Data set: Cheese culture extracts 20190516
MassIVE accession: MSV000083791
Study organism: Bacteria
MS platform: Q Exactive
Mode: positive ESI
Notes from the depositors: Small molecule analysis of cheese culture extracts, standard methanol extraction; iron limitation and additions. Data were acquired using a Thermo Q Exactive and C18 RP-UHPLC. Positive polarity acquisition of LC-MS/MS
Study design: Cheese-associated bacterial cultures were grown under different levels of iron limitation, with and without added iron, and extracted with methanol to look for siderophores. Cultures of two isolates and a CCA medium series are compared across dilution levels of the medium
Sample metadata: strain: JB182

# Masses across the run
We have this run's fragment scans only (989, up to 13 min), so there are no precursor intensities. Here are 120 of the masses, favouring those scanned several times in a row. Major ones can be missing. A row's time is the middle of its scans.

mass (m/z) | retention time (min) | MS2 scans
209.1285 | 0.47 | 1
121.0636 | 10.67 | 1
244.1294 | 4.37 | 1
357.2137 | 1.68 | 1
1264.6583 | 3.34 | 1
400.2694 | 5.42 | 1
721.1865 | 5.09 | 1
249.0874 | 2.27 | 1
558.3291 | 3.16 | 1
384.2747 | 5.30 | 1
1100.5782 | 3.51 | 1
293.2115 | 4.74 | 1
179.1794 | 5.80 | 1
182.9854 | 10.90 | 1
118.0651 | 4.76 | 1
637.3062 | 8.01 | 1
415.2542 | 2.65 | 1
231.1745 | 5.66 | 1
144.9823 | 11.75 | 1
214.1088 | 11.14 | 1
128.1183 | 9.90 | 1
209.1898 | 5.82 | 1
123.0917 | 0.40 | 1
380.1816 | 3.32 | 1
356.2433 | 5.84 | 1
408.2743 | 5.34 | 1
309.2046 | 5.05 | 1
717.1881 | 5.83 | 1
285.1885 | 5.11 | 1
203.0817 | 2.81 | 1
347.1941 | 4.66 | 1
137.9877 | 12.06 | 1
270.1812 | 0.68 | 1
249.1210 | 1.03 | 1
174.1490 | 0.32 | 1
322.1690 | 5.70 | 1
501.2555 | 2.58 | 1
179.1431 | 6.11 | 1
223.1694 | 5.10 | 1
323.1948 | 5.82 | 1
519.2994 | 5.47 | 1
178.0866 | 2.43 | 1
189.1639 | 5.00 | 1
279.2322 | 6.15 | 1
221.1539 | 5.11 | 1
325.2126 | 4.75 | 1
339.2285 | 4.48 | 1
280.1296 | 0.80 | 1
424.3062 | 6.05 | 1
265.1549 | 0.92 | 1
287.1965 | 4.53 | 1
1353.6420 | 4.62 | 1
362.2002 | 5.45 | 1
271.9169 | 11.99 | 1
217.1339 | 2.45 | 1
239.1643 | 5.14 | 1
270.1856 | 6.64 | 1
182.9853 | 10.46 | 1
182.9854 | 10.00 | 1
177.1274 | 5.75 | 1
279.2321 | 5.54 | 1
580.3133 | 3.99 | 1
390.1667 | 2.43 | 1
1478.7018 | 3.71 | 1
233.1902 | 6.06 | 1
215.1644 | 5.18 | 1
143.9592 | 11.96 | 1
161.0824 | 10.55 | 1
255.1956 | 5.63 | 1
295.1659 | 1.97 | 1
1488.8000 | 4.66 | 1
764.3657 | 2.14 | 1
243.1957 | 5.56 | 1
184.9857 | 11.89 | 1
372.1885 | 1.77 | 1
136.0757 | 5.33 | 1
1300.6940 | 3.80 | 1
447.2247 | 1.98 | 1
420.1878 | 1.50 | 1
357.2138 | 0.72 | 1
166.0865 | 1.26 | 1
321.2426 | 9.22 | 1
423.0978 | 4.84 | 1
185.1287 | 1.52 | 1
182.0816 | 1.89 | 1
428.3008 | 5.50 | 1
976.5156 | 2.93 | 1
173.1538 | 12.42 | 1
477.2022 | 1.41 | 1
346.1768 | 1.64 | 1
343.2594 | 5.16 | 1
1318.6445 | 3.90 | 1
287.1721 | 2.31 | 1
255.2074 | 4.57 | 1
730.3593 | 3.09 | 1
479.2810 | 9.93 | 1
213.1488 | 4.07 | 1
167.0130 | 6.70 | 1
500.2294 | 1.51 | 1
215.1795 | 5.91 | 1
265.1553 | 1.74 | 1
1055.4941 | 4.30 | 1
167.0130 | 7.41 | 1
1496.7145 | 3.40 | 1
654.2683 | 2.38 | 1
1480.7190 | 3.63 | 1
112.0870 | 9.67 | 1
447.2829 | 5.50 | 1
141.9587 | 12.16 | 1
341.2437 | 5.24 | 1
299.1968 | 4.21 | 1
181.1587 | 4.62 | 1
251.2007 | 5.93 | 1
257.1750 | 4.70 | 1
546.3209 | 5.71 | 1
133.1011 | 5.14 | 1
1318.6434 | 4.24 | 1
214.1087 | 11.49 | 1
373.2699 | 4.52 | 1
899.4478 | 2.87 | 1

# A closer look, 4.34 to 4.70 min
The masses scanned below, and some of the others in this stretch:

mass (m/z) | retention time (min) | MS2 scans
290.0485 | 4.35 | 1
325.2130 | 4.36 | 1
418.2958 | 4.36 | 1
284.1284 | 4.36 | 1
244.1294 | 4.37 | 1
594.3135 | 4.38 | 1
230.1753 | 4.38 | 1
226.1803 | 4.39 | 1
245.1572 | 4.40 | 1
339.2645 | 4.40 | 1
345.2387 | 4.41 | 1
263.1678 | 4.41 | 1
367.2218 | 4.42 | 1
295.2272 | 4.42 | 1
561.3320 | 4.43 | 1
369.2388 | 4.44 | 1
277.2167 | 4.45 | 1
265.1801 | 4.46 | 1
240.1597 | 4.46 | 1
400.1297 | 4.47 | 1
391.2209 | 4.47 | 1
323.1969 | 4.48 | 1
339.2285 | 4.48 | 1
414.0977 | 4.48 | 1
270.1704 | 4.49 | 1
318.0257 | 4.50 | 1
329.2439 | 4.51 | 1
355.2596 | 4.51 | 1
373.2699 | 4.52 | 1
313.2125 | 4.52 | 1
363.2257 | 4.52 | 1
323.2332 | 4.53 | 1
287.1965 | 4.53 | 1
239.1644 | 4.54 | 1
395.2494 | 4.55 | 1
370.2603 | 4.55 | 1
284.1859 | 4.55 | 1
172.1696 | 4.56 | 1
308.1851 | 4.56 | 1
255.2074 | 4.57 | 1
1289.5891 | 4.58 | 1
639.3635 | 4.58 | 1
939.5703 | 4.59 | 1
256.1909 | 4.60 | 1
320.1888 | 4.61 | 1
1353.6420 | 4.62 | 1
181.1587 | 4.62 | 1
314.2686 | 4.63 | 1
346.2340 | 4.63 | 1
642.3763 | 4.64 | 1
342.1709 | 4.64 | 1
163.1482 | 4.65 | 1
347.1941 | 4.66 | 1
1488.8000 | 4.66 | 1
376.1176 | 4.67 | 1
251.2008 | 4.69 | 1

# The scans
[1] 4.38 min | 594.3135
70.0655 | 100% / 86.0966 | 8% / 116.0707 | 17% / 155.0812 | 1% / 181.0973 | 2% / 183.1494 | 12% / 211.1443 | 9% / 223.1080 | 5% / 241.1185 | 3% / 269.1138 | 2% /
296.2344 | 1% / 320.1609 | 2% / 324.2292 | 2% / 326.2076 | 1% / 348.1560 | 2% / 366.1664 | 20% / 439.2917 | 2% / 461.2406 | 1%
Ion C28H44N5O9+, likely [M+H]+ of C28H43N5O9; structure open.
Peaks: 70.0655 C4H8N+; 86.0966 C5H12N+; 116.0707 C5H10NO2+; 183.1494 C10H19N2O+; 211.1443 C11H19N2O2+; 223.1080 C11H15N2O3+; 366.1664 C17H24N3O6+

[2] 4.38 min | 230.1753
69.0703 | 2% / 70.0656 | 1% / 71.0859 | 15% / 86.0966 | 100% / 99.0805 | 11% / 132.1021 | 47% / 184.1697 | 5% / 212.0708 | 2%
Ion C12H24NO3+, likely [M+H]+ of C12H23NO3; structure open. Class: Carboxylic acids and derivatives.
Peaks: 71.0859 C5H11+; 86.0966 C5H12N+; 99.0805 C6H11O+; 132.1021 C6H14NO2+ (loss of C6H10O); 184.1697 C11H22NO+ (loss of CH2O2)

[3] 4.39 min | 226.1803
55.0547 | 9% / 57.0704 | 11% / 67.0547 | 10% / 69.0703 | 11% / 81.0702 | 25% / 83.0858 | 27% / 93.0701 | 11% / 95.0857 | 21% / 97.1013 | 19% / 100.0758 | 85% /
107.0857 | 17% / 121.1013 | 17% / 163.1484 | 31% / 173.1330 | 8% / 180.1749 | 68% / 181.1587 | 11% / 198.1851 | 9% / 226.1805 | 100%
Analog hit: FA 13:1;O2 | [M+H-H2O]+ | delta -0.9840 | +HN -O. 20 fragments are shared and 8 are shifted. Ion formula C13H24NO2+. The formula is firmer than the structure.
Peaks: 55.0547 C4H7+; 57.0704 C4H9+; 67.0547 C5H7+; 69.0703 C5H9+; 81.0702 C6H9+; 83.0858 C6H11+; 93.0701 C7H9+; 95.0857 C7H11+; 97.1013 C7H13+; 100.0758 C5H10NO+; 107.0857 C8H11+; 121.1013 C9H13+; 163.1484 C12H19+ (loss of CH5NO2); 180.1749 C12H22N+ (loss of CH2O2); 181.1587 C12H21O+ (loss of CH3NO); 226.1805 C13H24NO2+ precursor

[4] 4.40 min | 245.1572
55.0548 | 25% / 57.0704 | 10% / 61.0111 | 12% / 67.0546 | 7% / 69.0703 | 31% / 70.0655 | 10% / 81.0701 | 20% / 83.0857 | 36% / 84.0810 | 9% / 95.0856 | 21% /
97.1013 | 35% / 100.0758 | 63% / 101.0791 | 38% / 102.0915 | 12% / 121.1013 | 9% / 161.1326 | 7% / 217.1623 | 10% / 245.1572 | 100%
Losses from the precursor: CO to 217.1623. Fragments with one fitting formula: 102.0915 C5H12NO+, 97.1013 C7H13+, 95.0856 C7H11+, 83.0857 C6H11+, 81.0701 C6H9+, 69.0703 C5H9+, 67.0546 C5H7+, 57.0704 C4H9+, 55.0548 C4H7+. Formula: undetermined. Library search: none.

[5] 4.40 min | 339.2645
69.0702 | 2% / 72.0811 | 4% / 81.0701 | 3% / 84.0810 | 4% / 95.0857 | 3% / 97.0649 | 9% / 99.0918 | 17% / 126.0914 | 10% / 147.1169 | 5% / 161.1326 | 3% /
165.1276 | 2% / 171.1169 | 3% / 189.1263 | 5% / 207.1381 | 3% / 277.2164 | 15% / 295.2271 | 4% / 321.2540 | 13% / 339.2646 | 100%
Best ion formula, uncertain: C19H35N2O3+.
Peaks: 69.0702 C5H9+; 72.0811 C4H10N+; 81.0701 C6H9+; 84.0810 C5H10N+; 95.0857 C7H11+; 97.0649 C6H9O+; 99.0918 C5H11N2+; 126.0914 C7H12NO+; 147.1169 C11H15+; 161.1326 C12H17+; 165.1276 C11H17O+; 171.1169 C13H15+; 207.1381 C13H19O2+; 277.2164 C18H29O2+ (loss of CH6N2O); 295.2271 C18H31O3+ (loss of CH4N2); 321.2540 C19H33N2O2+ (loss of H2O); 339.2646 C19H35N2O3+ precursor

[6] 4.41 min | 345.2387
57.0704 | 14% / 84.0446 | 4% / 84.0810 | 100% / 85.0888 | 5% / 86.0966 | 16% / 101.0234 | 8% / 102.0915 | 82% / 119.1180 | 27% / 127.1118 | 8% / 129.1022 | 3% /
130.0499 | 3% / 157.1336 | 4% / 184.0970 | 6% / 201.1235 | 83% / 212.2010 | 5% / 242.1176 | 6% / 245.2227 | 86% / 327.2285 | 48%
Ion C17H33N2O5+, likely [M+H]+ of C17H32N2O5; structure open.
Peaks: 57.0704 C4H9+; 84.0810 C5H10N+; 86.0966 C5H12N+; 101.0234 C4H5O3+; 102.0915 C5H12NO+; 119.1180 C5H15N2O+; 127.1118 C8H15O+; 157.1336 C8H17N2O+; 184.0970 C9H14NO3+; 201.1235 C9H17N2O3+; 212.2010 C13H26NO+; 245.2227 C13H29N2O2+; 327.2285 C17H31N2O4+ (loss of H2O)

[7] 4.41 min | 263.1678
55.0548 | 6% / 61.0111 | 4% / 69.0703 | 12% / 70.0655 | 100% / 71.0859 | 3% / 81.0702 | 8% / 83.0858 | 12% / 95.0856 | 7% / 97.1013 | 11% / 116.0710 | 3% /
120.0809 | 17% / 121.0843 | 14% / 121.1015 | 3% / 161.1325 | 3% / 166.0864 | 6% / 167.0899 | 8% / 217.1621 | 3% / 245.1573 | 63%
Losses from the precursor: H2O to 245.1573. Fragments with one fitting formula: 97.1013 C7H13+, 83.0858 C6H11+, 69.0703 C5H9+, 55.0548 C4H7+. Formula: undetermined. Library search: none.

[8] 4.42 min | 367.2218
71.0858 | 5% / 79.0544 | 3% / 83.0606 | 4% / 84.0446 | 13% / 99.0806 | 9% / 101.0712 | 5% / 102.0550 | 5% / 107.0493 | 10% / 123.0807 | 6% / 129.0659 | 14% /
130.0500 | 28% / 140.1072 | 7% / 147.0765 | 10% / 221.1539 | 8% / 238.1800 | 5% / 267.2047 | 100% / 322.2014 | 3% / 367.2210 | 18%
Appears at about the same time as scan 6, and the two masses fit one molecule, C17H32N2O5, as [M+H]+ there and [M+Na]+ here. Going by this scan only: Fragments with one fitting formula: 147.0765 C5H11N2O3+, 140.1072 C8H14NO+, 130.0500 C5H8NO3+, 129.0659 C5H9N2O2+, 123.0807 C8H11O+, 107.0493 C7H7O+, 99.0806 C6H11O+, 84.0446 C4H6NO+, 71.0858 C5H11+. Formula: undetermined. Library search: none.

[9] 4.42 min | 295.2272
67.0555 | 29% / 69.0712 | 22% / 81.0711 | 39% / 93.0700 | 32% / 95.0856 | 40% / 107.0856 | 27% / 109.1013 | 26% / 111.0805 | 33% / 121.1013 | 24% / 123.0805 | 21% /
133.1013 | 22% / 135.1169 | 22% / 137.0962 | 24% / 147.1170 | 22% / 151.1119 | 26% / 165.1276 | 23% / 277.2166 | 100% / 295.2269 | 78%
The ion is C18H31O3+.
Peaks: 93.0700 C7H9+; 95.0856 C7H11+; 107.0856 C8H11+; 109.1013 C8H13+; 111.0805 C7H11O+; 121.1013 C9H13+; 123.0805 C8H11O+; 133.1013 C10H13+; 135.1169 C10H15+; 137.0962 C9H13O+; 147.1170 C11H15+; 151.1119 C10H15O+; 165.1276 C11H17O+; 277.2166 C18H29O2+ (loss of H2O); 295.2269 C18H31O3+ precursor

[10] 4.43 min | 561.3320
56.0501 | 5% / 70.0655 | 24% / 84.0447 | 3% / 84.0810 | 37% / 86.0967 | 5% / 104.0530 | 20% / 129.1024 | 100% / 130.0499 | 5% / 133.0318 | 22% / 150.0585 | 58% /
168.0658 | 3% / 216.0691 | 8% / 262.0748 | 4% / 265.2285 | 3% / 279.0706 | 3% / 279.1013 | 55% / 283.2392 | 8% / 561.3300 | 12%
Fragments with one fitting formula: 129.1024 C6H13N2O+, 86.0967 C5H12N+, 84.0810 C5H10N+, 70.0655 C4H8N+. Formula: undetermined. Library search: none.

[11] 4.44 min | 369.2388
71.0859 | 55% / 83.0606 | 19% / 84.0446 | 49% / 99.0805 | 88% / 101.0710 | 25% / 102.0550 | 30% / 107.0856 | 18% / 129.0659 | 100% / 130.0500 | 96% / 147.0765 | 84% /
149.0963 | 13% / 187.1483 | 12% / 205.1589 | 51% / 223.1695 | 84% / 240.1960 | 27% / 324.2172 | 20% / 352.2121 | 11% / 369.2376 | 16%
The ion is C19H33N2O5+. Class: Carboxylic acids and derivatives.
Peaks: 71.0859 C5H11+; 83.0606 C4H7N2+; 84.0446 C4H6NO+; 99.0805 C6H11O+; 101.0710 C4H9N2O+; 102.0550 C4H8NO2+; 107.0856 C8H11+; 129.0659 C5H9N2O2+; 130.0500 C5H8NO3+; 147.0765 C5H11N2O3+; 149.0963 C10H13O+; 187.1483 C14H19+; 205.1589 C14H21O+; 223.1695 C14H23O2+; 240.1960 C14H26NO2+; 324.2172 C18H30NO4+ (loss of CH3NO); 352.2121 C19H30NO5+ (loss of NH3); 369.2376 C19H33N2O5+ precursor

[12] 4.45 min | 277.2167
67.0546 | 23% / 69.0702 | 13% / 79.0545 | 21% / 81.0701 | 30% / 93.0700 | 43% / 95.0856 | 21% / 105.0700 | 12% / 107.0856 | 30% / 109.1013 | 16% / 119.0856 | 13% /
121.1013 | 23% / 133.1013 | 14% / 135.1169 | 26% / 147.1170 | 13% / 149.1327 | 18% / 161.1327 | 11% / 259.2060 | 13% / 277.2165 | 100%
The ion is C18H29O2+.
Peaks: 67.0546 C5H7+; 69.0702 C5H9+; 79.0545 C6H7+; 81.0701 C6H9+; 93.0700 C7H9+; 95.0856 C7H11+; 105.0700 C8H9+; 107.0856 C8H11+; 109.1013 C8H13+; 119.0856 C9H11+; 121.1013 C9H13+; 133.1013 C10H13+; 135.1169 C10H15+; 147.1170 C11H15+; 149.1327 C11H17+; 161.1327 C12H17+; 259.2060 C18H27O+ (loss of H2O); 277.2165 C18H29O2+ precursor

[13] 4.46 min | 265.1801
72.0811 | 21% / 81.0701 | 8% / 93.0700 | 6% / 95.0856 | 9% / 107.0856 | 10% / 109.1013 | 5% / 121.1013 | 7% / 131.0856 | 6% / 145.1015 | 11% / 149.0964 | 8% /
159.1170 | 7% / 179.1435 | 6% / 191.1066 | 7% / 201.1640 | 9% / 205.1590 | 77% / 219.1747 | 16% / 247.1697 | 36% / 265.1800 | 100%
The ion is C16H25O3+.
Peaks: 81.0701 C6H9+; 93.0700 C7H9+; 95.0856 C7H11+; 107.0856 C8H11+; 109.1013 C8H13+; 121.1013 C9H13+; 131.0856 C10H11+; 145.1015 C11H13+; 149.0964 C10H13O+; 159.1170 C12H15+; 179.1435 C12H19O+ (loss of C4H6O2); 191.1066 C12H15O2+ (loss of C4H10O); 201.1640 C15H21+ (loss of CH2O2 + H2O); 205.1590 C14H21O+ (loss of C2H4O2); 219.1747 C15H23O+ (loss of CH2O2); 247.1697 C16H23O2+ (loss of H2O); 265.1800 C16H25O3+ precursor

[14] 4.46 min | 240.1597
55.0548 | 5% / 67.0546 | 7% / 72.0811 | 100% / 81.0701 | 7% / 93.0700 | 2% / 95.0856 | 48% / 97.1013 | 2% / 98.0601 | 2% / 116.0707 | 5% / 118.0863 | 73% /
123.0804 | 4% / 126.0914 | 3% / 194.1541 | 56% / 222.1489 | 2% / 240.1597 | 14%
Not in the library, but it fragments like FA 8:2 amide of leucine offset by -14.0157 = -CH2. (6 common, 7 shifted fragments) So [M+H]+ of C13H21NO3. Likely change: one CH2 fewer (demethylated form or lower homolog).
Peaks: 55.0548 C4H7+; 67.0546 C5H7+; 72.0811 C4H10N+; 81.0701 C6H9+; 93.0700 C7H9+; 95.0856 C7H11+; 97.1013 C7H13+; 116.0707 C5H10NO2+; 118.0863 C5H12NO2+; 123.0804 C8H11O+; 126.0914 C7H12NO+; 194.1541 C12H20NO+ (loss of CH2O2); 222.1489 C13H20NO2+ (loss of H2O); 240.1597 C13H22NO3+ precursor

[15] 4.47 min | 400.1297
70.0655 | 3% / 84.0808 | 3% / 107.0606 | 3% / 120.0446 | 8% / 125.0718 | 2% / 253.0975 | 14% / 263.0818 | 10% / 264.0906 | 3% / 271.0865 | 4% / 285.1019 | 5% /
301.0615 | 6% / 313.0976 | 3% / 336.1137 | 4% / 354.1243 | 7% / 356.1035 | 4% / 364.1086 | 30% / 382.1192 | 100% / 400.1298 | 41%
Ion C23H18N3O4+, likely [M+H]+ of C23H17N3O4; structure open.
Peaks: 120.0446 C7H6NO+; 253.0975 C15H13N2O2+; 263.0818 C16H11N2O2+; 285.1019 C19H13N2O+; 354.1243 C22H16N3O2+ (loss of CH2O2); 356.1035 C21H14N3O3+ (loss of C2H4O); 364.1086 C23H14N3O2+ (loss of 2 H2O); 382.1192 C23H16N3O3+ (loss of H2O); 400.1298 C23H18N3O4+ precursor

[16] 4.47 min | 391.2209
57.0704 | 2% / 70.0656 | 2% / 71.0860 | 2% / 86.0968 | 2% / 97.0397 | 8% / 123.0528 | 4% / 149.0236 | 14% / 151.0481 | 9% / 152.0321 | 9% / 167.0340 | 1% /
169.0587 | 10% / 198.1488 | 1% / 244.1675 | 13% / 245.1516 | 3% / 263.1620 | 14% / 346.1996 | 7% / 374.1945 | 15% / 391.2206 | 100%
Ion C19H32N2NaO5+, likely [M+Na]+ of C19H32N2O5; structure open.
Peaks: 57.0704 C4H9+; 70.0656 C4H8N+; 71.0860 C5H11+; 86.0968 C5H12N+; 97.0397 C4H5N2O+; 123.0528 C4H8N2NaO+; 149.0236 C8H5O3+; 151.0481 C5H8N2NaO2+; 152.0321 C5H7NNaO3+; 167.0340 C8H7O4+; 169.0587 C5H10N2NaO3+; 198.1488 C11H20NO2+; 244.1675 C14H23NNaO+; 245.1516 C14H22NaO2+; 263.1620 C14H24NaO3+; 346.1996 C18H29NNaO4+ (loss of CH3NO); 374.1945 C19H29NNaO5+ (loss of NH3); 391.2206 C19H32N2NaO5+ precursor

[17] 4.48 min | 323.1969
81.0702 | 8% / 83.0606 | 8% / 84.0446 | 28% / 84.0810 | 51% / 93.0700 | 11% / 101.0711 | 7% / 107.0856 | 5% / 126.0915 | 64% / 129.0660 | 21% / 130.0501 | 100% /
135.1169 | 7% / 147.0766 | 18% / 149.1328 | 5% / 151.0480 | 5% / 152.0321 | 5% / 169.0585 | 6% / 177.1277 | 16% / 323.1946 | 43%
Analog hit: FA 10:3 amide of glutamine | [M+H]+ | delta +28.0313 | +C2H4. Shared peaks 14, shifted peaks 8. So [M+H]+ of C17H26N2O4. The formula is firmer than the structure.
Peaks: 81.0702 C6H9+; 83.0606 C4H7N2+; 84.0446 C4H6NO+; 84.0810 C5H10N+; 93.0700 C7H9+; 101.0711 C4H9N2O+; 107.0856 C8H11+; 129.0660 C5H9N2O2+; 130.0501 C5H8NO3+; 135.1169 C10H15+; 147.0766 C5H11N2O3+; 149.1328 C11H17+; 177.1277 C12H17O+; 323.1946 C17H27N2O4+ precursor

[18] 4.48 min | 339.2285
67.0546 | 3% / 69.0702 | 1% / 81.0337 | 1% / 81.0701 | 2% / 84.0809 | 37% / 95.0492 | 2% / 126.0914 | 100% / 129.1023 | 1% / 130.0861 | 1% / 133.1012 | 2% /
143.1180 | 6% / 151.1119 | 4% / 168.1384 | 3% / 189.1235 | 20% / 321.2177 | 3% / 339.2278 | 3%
Ion C18H31N2O4+, likely [M+H]+ of C18H30N2O4; structure open. Class: Carboxylic acids and derivatives.
Peaks: 84.0809 C5H10N+; 126.0914 C7H12NO+; 143.1180 C7H15N2O+; 151.1119 C10H15O+; 189.1235 C8H17N2O3+; 339.2278 C18H31N2O4+ precursor

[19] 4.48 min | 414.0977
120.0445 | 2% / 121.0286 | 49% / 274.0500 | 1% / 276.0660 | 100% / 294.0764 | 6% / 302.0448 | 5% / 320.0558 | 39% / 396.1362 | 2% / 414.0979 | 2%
Best ion formula, uncertain: C24H16NO6+. A better scan would help confirm this.
Peaks: 121.0286 C7H5O2+; 276.0660 C17H10NO3+; 294.0764 C17H12NO4+; 320.0558 C18H10NO5+ (loss of C6H6O); 414.0979 C24H16NO6+ precursor

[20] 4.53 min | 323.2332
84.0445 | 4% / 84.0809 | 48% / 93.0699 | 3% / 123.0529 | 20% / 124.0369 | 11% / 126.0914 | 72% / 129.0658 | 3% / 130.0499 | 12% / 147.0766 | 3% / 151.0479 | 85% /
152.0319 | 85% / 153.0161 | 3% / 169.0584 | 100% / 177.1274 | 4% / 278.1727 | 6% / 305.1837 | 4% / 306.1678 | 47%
The ion is C18H31N2O3+. This ion alone may not settle the call.

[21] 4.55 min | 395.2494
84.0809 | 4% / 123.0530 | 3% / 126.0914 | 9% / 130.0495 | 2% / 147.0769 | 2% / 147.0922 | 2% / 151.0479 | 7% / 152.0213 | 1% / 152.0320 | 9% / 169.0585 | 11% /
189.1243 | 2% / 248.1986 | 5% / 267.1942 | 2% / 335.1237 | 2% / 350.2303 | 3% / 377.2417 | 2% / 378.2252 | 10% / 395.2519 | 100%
Fragments with one fitting formula: 147.0922 C9H11N2+, 147.0769 C5H11N2O3+, 130.0495 C5H8NO3+, 126.0914 C7H12NO+, 84.0809 C5H10N+. Formula: undetermined. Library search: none.

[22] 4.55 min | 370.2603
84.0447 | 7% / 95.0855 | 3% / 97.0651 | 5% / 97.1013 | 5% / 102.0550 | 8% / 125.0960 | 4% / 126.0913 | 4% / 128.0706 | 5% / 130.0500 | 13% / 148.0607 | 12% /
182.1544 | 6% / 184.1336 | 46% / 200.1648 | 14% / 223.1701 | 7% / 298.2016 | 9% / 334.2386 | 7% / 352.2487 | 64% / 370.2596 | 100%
Losses from the precursor: 2 H2O to 334.2386. Tentative formulas, best first: C20H36NO5+, score 0.90. The first would be C20H35NO5 as [M+H]+. If C20H36NO5+: assigned product ions: 352.2487 C20H34NO4+, 334.2386 C20H32NO3+, 298.2016 C16H28NO4+, 223.1701 C14H23O2+, 200.1648 C11H22NO2+, 184.1336 C10H18NO2+, 182.1544 C11H20NO+, 148.0607 C5H10NO4+, 130.0500 C5H8NO3+, 128.0706 C6H10NO2+, 126.0913 C7H12NO+, 125.0960 C8H13O+, 102.0550 C4H8NO2+, 97.1013 C7H13+, 97.0651 C6H9O+, 95.0855 C7H11+, 84.0447 C4H6NO+. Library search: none.

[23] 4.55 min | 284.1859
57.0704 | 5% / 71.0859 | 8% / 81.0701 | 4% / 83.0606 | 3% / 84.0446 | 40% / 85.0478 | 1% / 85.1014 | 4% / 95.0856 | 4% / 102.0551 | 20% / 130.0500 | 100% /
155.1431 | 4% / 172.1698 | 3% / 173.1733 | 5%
[M+H-H2O]+ of C15H27NO5, probably Glu-C10:0, CCCCCCCCCC(=O)NC(CCC(=O)O)C(=O)O. Class: Carboxylic acids and derivatives.
Ranked candidates for C15H27NO5 [M+H-H2O]+: 0.90 Glu-C10:0, CCCCCCCCCC(=O)NC(CCC(=O)O)C(=O)O; 0.10 something else
Peaks: 57.0704 C4H9+ (*CCCC); 71.0859 C5H11+ (*CCCCC); 84.0446 C4H6NO+; 85.1014 C6H13+ (*CCCCCC); 95.0856 C7H11+; 102.0551 C4H8NO2+; 130.0500 C5H8NO3+; 155.1431 C10H19O+ (*C(=O)CCCCCCCCC)

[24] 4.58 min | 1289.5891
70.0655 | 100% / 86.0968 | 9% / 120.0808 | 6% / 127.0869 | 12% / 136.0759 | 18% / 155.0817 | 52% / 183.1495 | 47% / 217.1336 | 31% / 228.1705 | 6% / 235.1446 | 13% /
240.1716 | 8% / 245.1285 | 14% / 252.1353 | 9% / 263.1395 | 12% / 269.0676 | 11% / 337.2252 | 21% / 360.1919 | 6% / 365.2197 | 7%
Fragments with one fitting formula: 155.0817 C7H11N2O2+, 136.0759 C8H10NO+, 127.0869 C6H11N2O+, 120.0808 C8H10N+, 86.0968 C5H12N+, 70.0655 C4H8N+. Formula: undetermined. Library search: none.

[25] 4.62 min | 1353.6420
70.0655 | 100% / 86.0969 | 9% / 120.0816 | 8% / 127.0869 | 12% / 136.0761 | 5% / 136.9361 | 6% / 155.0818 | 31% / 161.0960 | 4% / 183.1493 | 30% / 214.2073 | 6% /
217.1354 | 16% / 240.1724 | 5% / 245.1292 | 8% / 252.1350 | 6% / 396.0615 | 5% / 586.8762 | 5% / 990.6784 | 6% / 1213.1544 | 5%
Fragments with one fitting formula: 155.0818 C7H11N2O2+, 136.0761 C8H10NO+, 127.0869 C6H11N2O+, 86.0969 C5H12N+, 70.0655 C4H8N+. Formula: undetermined. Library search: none.

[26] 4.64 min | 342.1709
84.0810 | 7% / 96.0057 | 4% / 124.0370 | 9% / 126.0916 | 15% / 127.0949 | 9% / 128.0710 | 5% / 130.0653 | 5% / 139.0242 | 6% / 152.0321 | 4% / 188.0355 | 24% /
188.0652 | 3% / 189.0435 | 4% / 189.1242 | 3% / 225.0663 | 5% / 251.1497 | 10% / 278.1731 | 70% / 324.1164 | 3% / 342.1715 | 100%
Ion C15H29NNaO4S+, likely [M+Na]+ of C15H29NO4S; structure open. Class: Carboxylic acids and derivatives. This ion alone may not settle the call.
Peaks: 84.0810 C5H10N+; 96.0057 C2H3NNaO2+; 124.0370 C4H7NNaO2+; 126.0916 C7H12NO+; 128.0710 C6H10NO2+; 130.0653 C9H8N+; 152.0321 C5H7NNaO3+; 278.1731 C14H25NNaO3+ (loss of CH4OS); 342.1715 C15H29NNaO4S+ precursor

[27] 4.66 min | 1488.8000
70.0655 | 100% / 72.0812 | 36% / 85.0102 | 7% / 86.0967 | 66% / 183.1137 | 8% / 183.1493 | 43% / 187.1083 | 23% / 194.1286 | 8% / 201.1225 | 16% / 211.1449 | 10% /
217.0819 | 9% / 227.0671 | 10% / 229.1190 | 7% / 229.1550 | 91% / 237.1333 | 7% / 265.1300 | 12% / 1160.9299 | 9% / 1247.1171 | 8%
Fragments with one fitting formula: 86.0967 C5H12N+, 72.0812 C4H10N+, 70.0655 C4H8N+. Formula: undetermined. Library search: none.

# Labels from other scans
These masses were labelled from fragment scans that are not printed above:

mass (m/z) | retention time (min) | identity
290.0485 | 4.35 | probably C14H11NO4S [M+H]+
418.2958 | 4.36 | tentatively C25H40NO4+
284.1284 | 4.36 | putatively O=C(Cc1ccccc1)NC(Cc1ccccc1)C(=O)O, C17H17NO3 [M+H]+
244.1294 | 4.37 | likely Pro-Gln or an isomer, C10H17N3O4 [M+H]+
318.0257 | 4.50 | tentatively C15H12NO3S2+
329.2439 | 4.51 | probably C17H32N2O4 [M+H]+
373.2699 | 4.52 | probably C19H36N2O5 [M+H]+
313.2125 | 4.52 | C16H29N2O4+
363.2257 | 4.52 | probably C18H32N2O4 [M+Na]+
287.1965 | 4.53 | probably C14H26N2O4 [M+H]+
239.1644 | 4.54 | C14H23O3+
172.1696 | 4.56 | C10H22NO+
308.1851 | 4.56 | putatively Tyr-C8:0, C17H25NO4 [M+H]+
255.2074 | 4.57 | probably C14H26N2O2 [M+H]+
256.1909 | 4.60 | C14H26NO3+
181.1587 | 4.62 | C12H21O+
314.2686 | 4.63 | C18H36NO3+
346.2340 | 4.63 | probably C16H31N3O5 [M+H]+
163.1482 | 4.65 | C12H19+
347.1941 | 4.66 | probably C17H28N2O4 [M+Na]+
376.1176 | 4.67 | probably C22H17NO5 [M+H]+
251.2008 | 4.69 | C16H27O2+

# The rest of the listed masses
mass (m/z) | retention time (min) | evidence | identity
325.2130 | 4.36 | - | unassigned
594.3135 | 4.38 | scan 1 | probably C28H43N5O9 [M+H]+
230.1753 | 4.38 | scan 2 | probably C12H23NO3 [M+H]+
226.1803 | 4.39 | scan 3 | C13H24NO2+
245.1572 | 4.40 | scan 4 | unassigned
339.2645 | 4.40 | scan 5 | tentatively C19H35N2O3+
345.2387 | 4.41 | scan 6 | probably C17H32N2O5 [M+H]+
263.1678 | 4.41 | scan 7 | unassigned
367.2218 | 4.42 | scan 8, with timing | probably [M+Na]+ of the molecule that gives 345.2387 (C17H32N2O5)
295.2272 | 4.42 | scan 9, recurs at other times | C18H31O3+ (perhaps background, or a peak's tail)
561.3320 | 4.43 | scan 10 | unassigned
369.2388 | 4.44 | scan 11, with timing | probably [M+H]+ of the molecule that gives 391.2209 (C19H32N2O5)
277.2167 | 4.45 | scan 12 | C18H29O2+
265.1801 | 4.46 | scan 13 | C16H25O3+
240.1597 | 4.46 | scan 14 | probably C13H21NO3 [M+H]+
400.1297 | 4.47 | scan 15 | probably C23H17N3O4 [M+H]+
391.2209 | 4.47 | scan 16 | probably C19H32N2O5 [M+Na]+
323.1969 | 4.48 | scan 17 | probably C17H26N2O4 [M+H]+
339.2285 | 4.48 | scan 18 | probably C18H30N2O4 [M+H]+
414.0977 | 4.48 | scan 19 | tentatively C24H16NO6+
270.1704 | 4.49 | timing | probably [M+H-NH3]+ of the molecule that gives 287.1965 (C14H26N2O4)
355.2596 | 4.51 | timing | probably [M+H-H2O]+ of the molecule that gives 373.2699 (C19H36N2O5)
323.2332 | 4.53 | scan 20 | probably C18H31N2O3+
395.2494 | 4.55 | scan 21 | unassigned
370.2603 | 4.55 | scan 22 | unassigned
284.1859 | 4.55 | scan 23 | likely Glu-C10:0, C15H27NO5 [M+H-H2O]+
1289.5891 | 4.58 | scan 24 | unassigned
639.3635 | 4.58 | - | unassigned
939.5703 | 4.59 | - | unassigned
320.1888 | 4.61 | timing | probably [M+H]+ of the molecule that gives 342.1709 (C15H29NO4S)
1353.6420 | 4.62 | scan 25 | unassigned
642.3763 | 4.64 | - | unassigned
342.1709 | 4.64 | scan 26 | probably C15H29NO4S [M+Na]+
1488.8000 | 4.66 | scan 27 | unassigned

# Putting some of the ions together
- At 4.41 min, 2 masses probably come from one molecule, C17H32N2O5: 345.2387 [M+H]+ and 367.2218 [M+Na]+.
- At 4.47 min, 2 masses probably come from one molecule, C19H32N2O5: 391.2209 [M+Na]+ and 369.2388 [M+H]+.
- At 4.52 min, 2 masses probably come from one molecule, C19H36N2O5: 373.2699 [M+H]+ and 355.2596 [M+H-H2O]+.
- At 4.53 min, 2 masses probably come from one molecule, C14H26N2O4: 287.1965 [M+H]+ and 270.1704 [M+H-NH3]+.
- At 4.64 min, 2 masses probably come from one molecule, C15H29NO4S: 342.1709 [M+Na]+ and 320.1888 [M+H]+.